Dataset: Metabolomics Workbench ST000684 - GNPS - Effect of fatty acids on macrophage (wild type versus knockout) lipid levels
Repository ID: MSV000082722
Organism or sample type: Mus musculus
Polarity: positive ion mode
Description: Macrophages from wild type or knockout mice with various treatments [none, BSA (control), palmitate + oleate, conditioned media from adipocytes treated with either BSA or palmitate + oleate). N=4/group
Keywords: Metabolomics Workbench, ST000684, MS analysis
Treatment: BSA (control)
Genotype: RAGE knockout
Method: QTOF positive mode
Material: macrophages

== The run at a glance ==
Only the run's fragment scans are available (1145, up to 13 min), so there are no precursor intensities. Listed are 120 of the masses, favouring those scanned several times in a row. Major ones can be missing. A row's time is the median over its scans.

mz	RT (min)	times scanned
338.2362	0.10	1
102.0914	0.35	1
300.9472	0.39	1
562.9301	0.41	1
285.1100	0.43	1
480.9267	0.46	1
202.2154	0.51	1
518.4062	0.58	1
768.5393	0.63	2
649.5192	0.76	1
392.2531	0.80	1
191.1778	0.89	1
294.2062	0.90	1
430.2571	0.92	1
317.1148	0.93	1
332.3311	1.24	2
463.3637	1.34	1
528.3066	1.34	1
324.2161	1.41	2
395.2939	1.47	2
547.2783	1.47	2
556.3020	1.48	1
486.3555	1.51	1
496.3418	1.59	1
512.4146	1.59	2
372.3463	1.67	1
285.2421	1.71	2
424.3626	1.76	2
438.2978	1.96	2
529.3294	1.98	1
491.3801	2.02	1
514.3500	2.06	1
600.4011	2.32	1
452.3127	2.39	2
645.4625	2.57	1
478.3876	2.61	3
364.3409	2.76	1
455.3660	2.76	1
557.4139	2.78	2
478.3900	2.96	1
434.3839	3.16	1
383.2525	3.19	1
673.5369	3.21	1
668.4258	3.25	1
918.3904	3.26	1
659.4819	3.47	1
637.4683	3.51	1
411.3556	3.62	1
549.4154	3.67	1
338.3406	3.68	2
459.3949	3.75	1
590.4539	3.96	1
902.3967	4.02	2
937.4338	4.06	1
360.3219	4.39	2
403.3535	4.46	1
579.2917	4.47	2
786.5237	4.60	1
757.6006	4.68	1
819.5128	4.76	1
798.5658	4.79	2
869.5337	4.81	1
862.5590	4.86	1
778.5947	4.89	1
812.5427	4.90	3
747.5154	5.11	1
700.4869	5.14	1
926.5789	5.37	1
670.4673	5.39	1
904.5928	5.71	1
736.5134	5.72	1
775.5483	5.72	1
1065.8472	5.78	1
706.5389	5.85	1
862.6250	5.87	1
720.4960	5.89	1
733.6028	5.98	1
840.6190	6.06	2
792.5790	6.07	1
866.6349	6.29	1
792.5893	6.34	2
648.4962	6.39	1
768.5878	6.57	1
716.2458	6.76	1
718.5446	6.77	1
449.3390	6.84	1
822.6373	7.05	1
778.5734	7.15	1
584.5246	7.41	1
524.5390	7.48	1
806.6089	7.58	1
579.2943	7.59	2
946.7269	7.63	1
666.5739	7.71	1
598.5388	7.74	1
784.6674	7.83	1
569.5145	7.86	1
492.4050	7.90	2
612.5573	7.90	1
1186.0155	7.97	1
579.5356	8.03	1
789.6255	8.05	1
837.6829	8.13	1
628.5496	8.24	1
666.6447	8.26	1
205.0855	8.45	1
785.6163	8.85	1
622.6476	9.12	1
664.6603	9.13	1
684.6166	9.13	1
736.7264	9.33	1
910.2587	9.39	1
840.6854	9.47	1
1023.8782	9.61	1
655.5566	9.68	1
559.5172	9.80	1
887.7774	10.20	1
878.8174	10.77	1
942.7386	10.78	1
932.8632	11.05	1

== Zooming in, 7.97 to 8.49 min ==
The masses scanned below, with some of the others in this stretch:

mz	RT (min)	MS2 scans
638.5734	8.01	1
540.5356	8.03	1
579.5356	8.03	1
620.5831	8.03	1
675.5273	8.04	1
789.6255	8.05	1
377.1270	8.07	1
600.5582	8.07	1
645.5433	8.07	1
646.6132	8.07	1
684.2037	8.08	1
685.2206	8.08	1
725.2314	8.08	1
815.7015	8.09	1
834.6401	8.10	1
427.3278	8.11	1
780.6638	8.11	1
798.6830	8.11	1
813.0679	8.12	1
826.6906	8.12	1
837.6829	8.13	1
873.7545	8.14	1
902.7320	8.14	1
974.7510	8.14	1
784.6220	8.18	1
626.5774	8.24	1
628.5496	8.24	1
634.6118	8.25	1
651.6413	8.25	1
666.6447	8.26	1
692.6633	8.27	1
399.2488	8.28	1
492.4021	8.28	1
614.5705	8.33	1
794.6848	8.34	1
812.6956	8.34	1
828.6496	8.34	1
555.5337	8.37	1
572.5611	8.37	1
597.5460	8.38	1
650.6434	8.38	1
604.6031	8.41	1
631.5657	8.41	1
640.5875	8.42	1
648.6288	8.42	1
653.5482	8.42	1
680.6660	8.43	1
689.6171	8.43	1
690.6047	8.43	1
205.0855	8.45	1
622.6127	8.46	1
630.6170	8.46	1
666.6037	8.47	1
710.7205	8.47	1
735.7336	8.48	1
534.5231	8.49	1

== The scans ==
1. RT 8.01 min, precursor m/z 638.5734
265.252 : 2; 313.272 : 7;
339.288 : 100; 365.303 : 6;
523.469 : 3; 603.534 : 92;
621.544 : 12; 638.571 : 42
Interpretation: Level 3: DG 18:1_18:1 | C39H72O5 | [M+NH4]+. Double-bond positions are not determined.

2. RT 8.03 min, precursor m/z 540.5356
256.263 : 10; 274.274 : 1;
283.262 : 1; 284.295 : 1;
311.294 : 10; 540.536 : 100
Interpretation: Ion formula C34H70NO3+; adduct and structure open.

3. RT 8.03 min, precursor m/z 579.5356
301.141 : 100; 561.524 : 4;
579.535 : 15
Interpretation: Ion formula probably C37H71O4+. This ion alone may not settle the call.

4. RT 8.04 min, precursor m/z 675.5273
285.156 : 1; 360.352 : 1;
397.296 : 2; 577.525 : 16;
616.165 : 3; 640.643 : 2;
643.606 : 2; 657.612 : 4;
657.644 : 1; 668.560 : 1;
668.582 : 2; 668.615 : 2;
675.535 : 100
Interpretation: Reads as inorganic or metal-containing ion.

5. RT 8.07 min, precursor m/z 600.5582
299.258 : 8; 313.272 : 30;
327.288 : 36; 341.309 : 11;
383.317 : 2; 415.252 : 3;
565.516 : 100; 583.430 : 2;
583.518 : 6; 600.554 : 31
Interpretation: Level 3: DG 16:0_17:0 | C36H70O5 | [M+NH4]+.

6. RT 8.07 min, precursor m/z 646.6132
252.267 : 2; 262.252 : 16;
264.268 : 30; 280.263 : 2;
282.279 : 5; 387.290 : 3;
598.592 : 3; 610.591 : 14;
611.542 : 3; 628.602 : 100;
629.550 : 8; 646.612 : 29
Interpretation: Assigned product ions: 628.602 C42H78NO2+, 264.268 C18H34N+. C42H80NO3+; most likely C42H79NO3 as [M+H]+. No structure assigned. Class: Sphingolipids.

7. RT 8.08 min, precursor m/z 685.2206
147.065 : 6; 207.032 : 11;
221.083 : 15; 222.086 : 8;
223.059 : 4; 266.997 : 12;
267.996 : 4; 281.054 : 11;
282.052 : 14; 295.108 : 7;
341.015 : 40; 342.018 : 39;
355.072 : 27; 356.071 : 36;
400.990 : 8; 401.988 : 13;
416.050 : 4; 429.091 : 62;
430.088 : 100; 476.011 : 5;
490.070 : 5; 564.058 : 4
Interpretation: Tentative formulas, best first: C28H37N4O16+ 0.11.

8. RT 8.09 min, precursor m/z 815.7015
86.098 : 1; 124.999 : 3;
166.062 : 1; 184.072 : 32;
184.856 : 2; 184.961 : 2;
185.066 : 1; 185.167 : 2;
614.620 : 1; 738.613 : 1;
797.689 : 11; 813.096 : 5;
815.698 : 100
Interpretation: sphingomyelin; SM 42:1;O2; C47H95N2O6P; [M+H]+. Only the total of carbons and double bonds is known.

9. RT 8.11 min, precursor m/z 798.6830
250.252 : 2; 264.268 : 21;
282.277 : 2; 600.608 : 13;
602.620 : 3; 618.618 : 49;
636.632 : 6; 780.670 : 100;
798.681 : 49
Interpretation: C47H92NO8+; most likely C47H91NO8 as [M+H]+. No structure assigned. Class: Sphingolipids.

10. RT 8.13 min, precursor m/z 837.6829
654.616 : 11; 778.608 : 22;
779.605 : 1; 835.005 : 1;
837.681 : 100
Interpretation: Appears at about the same time as scan 8, and the two masses fit one molecule, C47H95N2O6P, as [M+H]+ there and [M+Na]+ here. Lipid SM 42:1;O2 (C47H95N2O6P, [M+Na]+); chains and positions are not fixed.

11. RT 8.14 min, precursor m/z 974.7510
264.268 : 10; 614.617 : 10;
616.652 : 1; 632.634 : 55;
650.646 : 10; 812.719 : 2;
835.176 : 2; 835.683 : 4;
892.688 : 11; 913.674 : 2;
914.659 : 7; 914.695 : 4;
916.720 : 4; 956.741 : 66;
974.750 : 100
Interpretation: Fragments: 956.741 C54H102NO12+, 892.688 C52H94NO10+, 835.683 C47H95O11+, 650.646 C42H84NO3+, 632.634 C42H82NO2+, 264.268 C18H34N+. C54H104NO13+; most likely C54H103NO13 as [M+H]+. No structure assigned. Class: Sphingolipids.

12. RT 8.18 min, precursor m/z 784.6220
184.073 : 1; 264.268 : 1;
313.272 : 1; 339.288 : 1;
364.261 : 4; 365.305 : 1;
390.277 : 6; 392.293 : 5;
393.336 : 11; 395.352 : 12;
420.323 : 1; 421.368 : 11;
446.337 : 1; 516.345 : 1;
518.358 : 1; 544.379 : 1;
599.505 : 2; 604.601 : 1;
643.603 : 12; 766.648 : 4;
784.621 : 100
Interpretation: Ion formula C45H87NO7P+; adduct and structure open. Class: Glycerophospholipids.

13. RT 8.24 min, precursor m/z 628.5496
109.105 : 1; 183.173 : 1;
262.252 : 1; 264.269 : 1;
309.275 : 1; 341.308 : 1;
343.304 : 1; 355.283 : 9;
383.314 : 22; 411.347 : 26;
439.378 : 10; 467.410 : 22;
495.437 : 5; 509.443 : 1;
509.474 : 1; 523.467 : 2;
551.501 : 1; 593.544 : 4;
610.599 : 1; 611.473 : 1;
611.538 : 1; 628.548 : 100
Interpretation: Assigned product ions: 467.410 C29H55O4+, 411.347 C25H47O4+, 383.314 C23H43O4+. [M+NH4]+ of TG 34:0, C37H70O6 (rule-based lipid annotation). Sum composition; the individual chains are not resolved.

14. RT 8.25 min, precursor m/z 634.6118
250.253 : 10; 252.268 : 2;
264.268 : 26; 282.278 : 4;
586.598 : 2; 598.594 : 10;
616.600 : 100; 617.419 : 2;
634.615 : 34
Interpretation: C41H80NO3+; most likely C41H79NO3 as [M+H]+. No structure assigned.

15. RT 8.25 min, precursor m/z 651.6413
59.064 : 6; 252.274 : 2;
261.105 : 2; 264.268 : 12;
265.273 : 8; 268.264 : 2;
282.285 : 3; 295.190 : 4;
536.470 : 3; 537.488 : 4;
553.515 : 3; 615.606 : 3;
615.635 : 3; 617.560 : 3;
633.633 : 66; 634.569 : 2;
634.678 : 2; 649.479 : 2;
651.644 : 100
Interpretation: Comes out with scan 14, and together they fit one molecule, C41H79NO3, as [M+H]+ there and [M+NH4]+ here. So this ion is probably C41H83N2O3+.

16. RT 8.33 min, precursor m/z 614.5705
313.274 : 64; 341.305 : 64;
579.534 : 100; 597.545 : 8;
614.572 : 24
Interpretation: Assigned product ions: 579.534 C37H71O4+, 341.305 C21H41O3+, 313.274 C19H37O3+. DG 16:0_18:0, C37H72O5, [M+NH4]+; diacylglycerol by its class-specific fragments.

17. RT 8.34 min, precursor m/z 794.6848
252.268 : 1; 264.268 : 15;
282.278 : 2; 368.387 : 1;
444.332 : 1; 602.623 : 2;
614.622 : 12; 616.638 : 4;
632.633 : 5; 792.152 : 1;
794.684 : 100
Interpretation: C48H92NO7+; most likely C48H93NO8 as [M+H-H2O]+. No structure assigned. Class: Sphingolipids.

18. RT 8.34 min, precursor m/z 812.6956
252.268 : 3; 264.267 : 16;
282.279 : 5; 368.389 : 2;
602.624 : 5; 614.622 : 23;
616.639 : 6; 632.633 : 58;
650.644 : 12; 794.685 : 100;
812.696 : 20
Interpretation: Comes out with scan 17, and the two masses fit one molecule, C48H93NO8, as [M+H-H2O]+ there and [M+H]+ here. The ion is then C48H94NO8+.

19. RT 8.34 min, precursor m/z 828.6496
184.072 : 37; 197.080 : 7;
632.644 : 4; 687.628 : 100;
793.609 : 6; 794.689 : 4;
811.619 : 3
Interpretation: Ion formula C47H91NO8P+; adduct and structure open. Class: Glycerophospholipids.

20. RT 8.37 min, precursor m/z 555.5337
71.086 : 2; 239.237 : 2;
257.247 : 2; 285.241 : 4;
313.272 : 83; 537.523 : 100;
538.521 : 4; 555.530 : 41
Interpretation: Ion formula C35H71O4+; adduct and structure open. Class: Glycerolipids.

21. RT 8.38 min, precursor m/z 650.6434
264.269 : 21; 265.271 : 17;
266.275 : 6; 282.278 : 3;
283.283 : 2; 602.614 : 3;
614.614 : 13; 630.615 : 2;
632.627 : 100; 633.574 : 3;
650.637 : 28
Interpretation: Ion formula C42H84NO3+; adduct and structure open. This scan alone may not settle the call.

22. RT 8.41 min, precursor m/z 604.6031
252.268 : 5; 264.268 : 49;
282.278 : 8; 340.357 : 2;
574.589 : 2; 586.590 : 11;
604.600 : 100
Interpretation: Ion formula C40H78NO2+; adduct and structure open. Class: Sphingolipids.

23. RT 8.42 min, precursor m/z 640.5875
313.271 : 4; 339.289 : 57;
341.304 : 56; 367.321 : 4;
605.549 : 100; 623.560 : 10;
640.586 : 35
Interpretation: Level 3: DG 18:0_18:1 | C39H74O5 | [M+NH4]+.

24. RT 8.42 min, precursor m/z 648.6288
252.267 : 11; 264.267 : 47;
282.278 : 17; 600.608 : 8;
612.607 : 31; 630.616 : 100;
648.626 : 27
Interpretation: Peaks explained: 630.616 C42H80NO2+, 264.267 C18H34N+. ceramide; Cer 18:1;O2/24:1; C42H81NO3; [M+H]+. Double-bond positions are not determined.

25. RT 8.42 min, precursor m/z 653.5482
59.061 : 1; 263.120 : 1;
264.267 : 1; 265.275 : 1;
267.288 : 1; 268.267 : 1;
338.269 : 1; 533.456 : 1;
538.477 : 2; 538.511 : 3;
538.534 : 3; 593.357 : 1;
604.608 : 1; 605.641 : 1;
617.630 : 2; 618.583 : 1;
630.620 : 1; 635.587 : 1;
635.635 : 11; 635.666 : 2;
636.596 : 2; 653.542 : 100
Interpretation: Reads as inorganic or metal-containing ion.

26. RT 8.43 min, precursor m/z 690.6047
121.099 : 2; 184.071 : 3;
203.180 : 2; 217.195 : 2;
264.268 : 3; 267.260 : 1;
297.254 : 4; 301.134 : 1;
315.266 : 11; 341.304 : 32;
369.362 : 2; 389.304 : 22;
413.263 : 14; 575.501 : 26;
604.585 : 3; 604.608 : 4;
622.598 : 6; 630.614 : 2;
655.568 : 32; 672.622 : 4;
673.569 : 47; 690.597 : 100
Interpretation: DG 18:0_22:4, C43H76O5, [M+NH4]+; diacylglycerol by its class-specific fragments.

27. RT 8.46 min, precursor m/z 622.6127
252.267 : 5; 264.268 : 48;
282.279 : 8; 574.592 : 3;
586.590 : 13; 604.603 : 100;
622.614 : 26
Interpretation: Cer 18:1;O2/22:0, C40H79NO3, [M+H]+; ceramide by its class-specific fragments.

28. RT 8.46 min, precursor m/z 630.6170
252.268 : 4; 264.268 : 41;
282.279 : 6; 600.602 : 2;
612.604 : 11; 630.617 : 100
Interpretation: Comes out with scan 24, and together they fit one molecule, C42H81NO3, as [M+H]+ there and [M+H-H2O]+ here. So this ion is probably C42H80NO2+.

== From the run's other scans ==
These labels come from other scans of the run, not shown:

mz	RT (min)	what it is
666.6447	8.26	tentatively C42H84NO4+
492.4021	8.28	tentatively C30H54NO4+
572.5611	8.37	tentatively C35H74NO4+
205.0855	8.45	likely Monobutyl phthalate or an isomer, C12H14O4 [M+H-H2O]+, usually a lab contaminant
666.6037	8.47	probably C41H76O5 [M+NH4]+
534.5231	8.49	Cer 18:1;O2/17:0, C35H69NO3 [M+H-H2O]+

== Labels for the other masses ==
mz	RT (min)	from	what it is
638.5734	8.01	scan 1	DG 18:1_18:1, C39H72O5 [M+NH4]+
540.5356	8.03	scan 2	C34H70NO3+
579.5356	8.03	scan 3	tentatively C37H71O4+
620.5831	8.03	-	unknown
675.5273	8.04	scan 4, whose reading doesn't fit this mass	unknown
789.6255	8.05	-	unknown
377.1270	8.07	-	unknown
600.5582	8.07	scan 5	DG 16:0_17:0, C36H70O5 [M+NH4]+
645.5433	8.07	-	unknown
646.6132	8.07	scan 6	probably C42H79NO3 [M+H]+
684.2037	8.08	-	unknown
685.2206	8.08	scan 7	unknown
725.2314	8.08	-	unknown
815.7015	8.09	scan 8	SM 42:1;O2, C47H95N2O6P [M+H]+
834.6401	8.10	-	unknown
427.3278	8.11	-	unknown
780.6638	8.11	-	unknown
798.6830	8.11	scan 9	probably C47H91NO8 [M+H]+
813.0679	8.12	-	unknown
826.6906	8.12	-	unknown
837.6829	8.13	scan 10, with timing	probably [M+Na]+ of the molecule that gives 815.7015 (SM 42:1;O2)
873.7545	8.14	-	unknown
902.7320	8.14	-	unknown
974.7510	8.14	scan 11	probably C54H103NO13 [M+H]+
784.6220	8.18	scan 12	C45H87NO7P+
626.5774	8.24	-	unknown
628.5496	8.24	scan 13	TG 34:0, C37H70O6 [M+NH4]+
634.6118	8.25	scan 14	probably C41H79NO3 [M+H]+
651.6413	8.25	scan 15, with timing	probably [M+NH4]+ of the molecule that gives 634.6118 (C41H79NO3)
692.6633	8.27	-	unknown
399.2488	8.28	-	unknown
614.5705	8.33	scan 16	DG 16:0_18:0, C37H72O5 [M+NH4]+
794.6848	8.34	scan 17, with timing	probably [M+H-H2O]+ of the molecule that gives 812.6956 (C48H93NO8)
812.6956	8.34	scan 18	probably C48H93NO8 [M+H]+
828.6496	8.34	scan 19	C47H91NO8P+
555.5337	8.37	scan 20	C35H71O4+
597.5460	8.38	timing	probably [M+H]+ of the molecule that gives 614.5705 (DG 16:0_18:0)
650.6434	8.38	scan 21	probably C42H84NO3+
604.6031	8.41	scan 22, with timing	probably [M+H-H2O]+ of the molecule that gives 622.6127 (Cer 18:1;O2/22:0)
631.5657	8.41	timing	probably [M+H-H2O]+ of the molecule that gives 666.6037 (C41H76O5)
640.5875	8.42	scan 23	DG 18:0_18:1, C39H74O5 [M+NH4]+
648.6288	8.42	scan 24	Cer 18:1;O2/24:1, C42H81NO3 [M+H]+
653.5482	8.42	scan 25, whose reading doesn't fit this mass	unknown
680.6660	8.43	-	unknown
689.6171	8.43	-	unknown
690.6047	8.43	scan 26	DG 18:0_22:4, C43H76O5 [M+NH4]+
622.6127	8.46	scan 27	Cer 18:1;O2/22:0, C40H79NO3 [M+H]+
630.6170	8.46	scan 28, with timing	probably [M+H-H2O]+ of the molecule that gives 648.6288 (Cer 18:1;O2/24:1)
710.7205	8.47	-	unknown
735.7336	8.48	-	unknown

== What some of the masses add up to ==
- At 8.09 min, 2 masses probably come from one molecule, SM 42:1;O2 (C47H95N2O6P): 815.7015 [M+H]+ and 837.6829 [M+Na]+.
- At 8.25 min, 2 masses probably come from one molecule, C41H79NO3: 634.6118 [M+H]+ and 651.6413 [M+NH4]+.
- At 8.33 min, 2 masses probably come from one molecule, DG 16:0_18:0 (C37H72O5): 614.5705 [M+NH4]+ and 597.5460 [M+H]+.
- At 8.34 min, 2 masses probably come from one molecule, C48H93NO8: 812.6956 [M+H]+ and 794.6848 [M+H-H2O]+.
- At 8.42 min, 2 masses probably come from one molecule, Cer 18:1;O2/24:1 (C42H81NO3): 648.6288 [M+H]+ and 630.6170 [M+H-H2O]+.
- At 8.46 min, 2 masses probably come from one molecule, Cer 18:1;O2/22:0 (C40H79NO3): 622.6127 [M+H]+ and 604.6031 [M+H-H2O]+.
- At 8.47 min, 2 masses probably come from one molecule, C41H76O5: 666.6037 [M+NH4]+ and 631.5657 [M+H-H2O]+.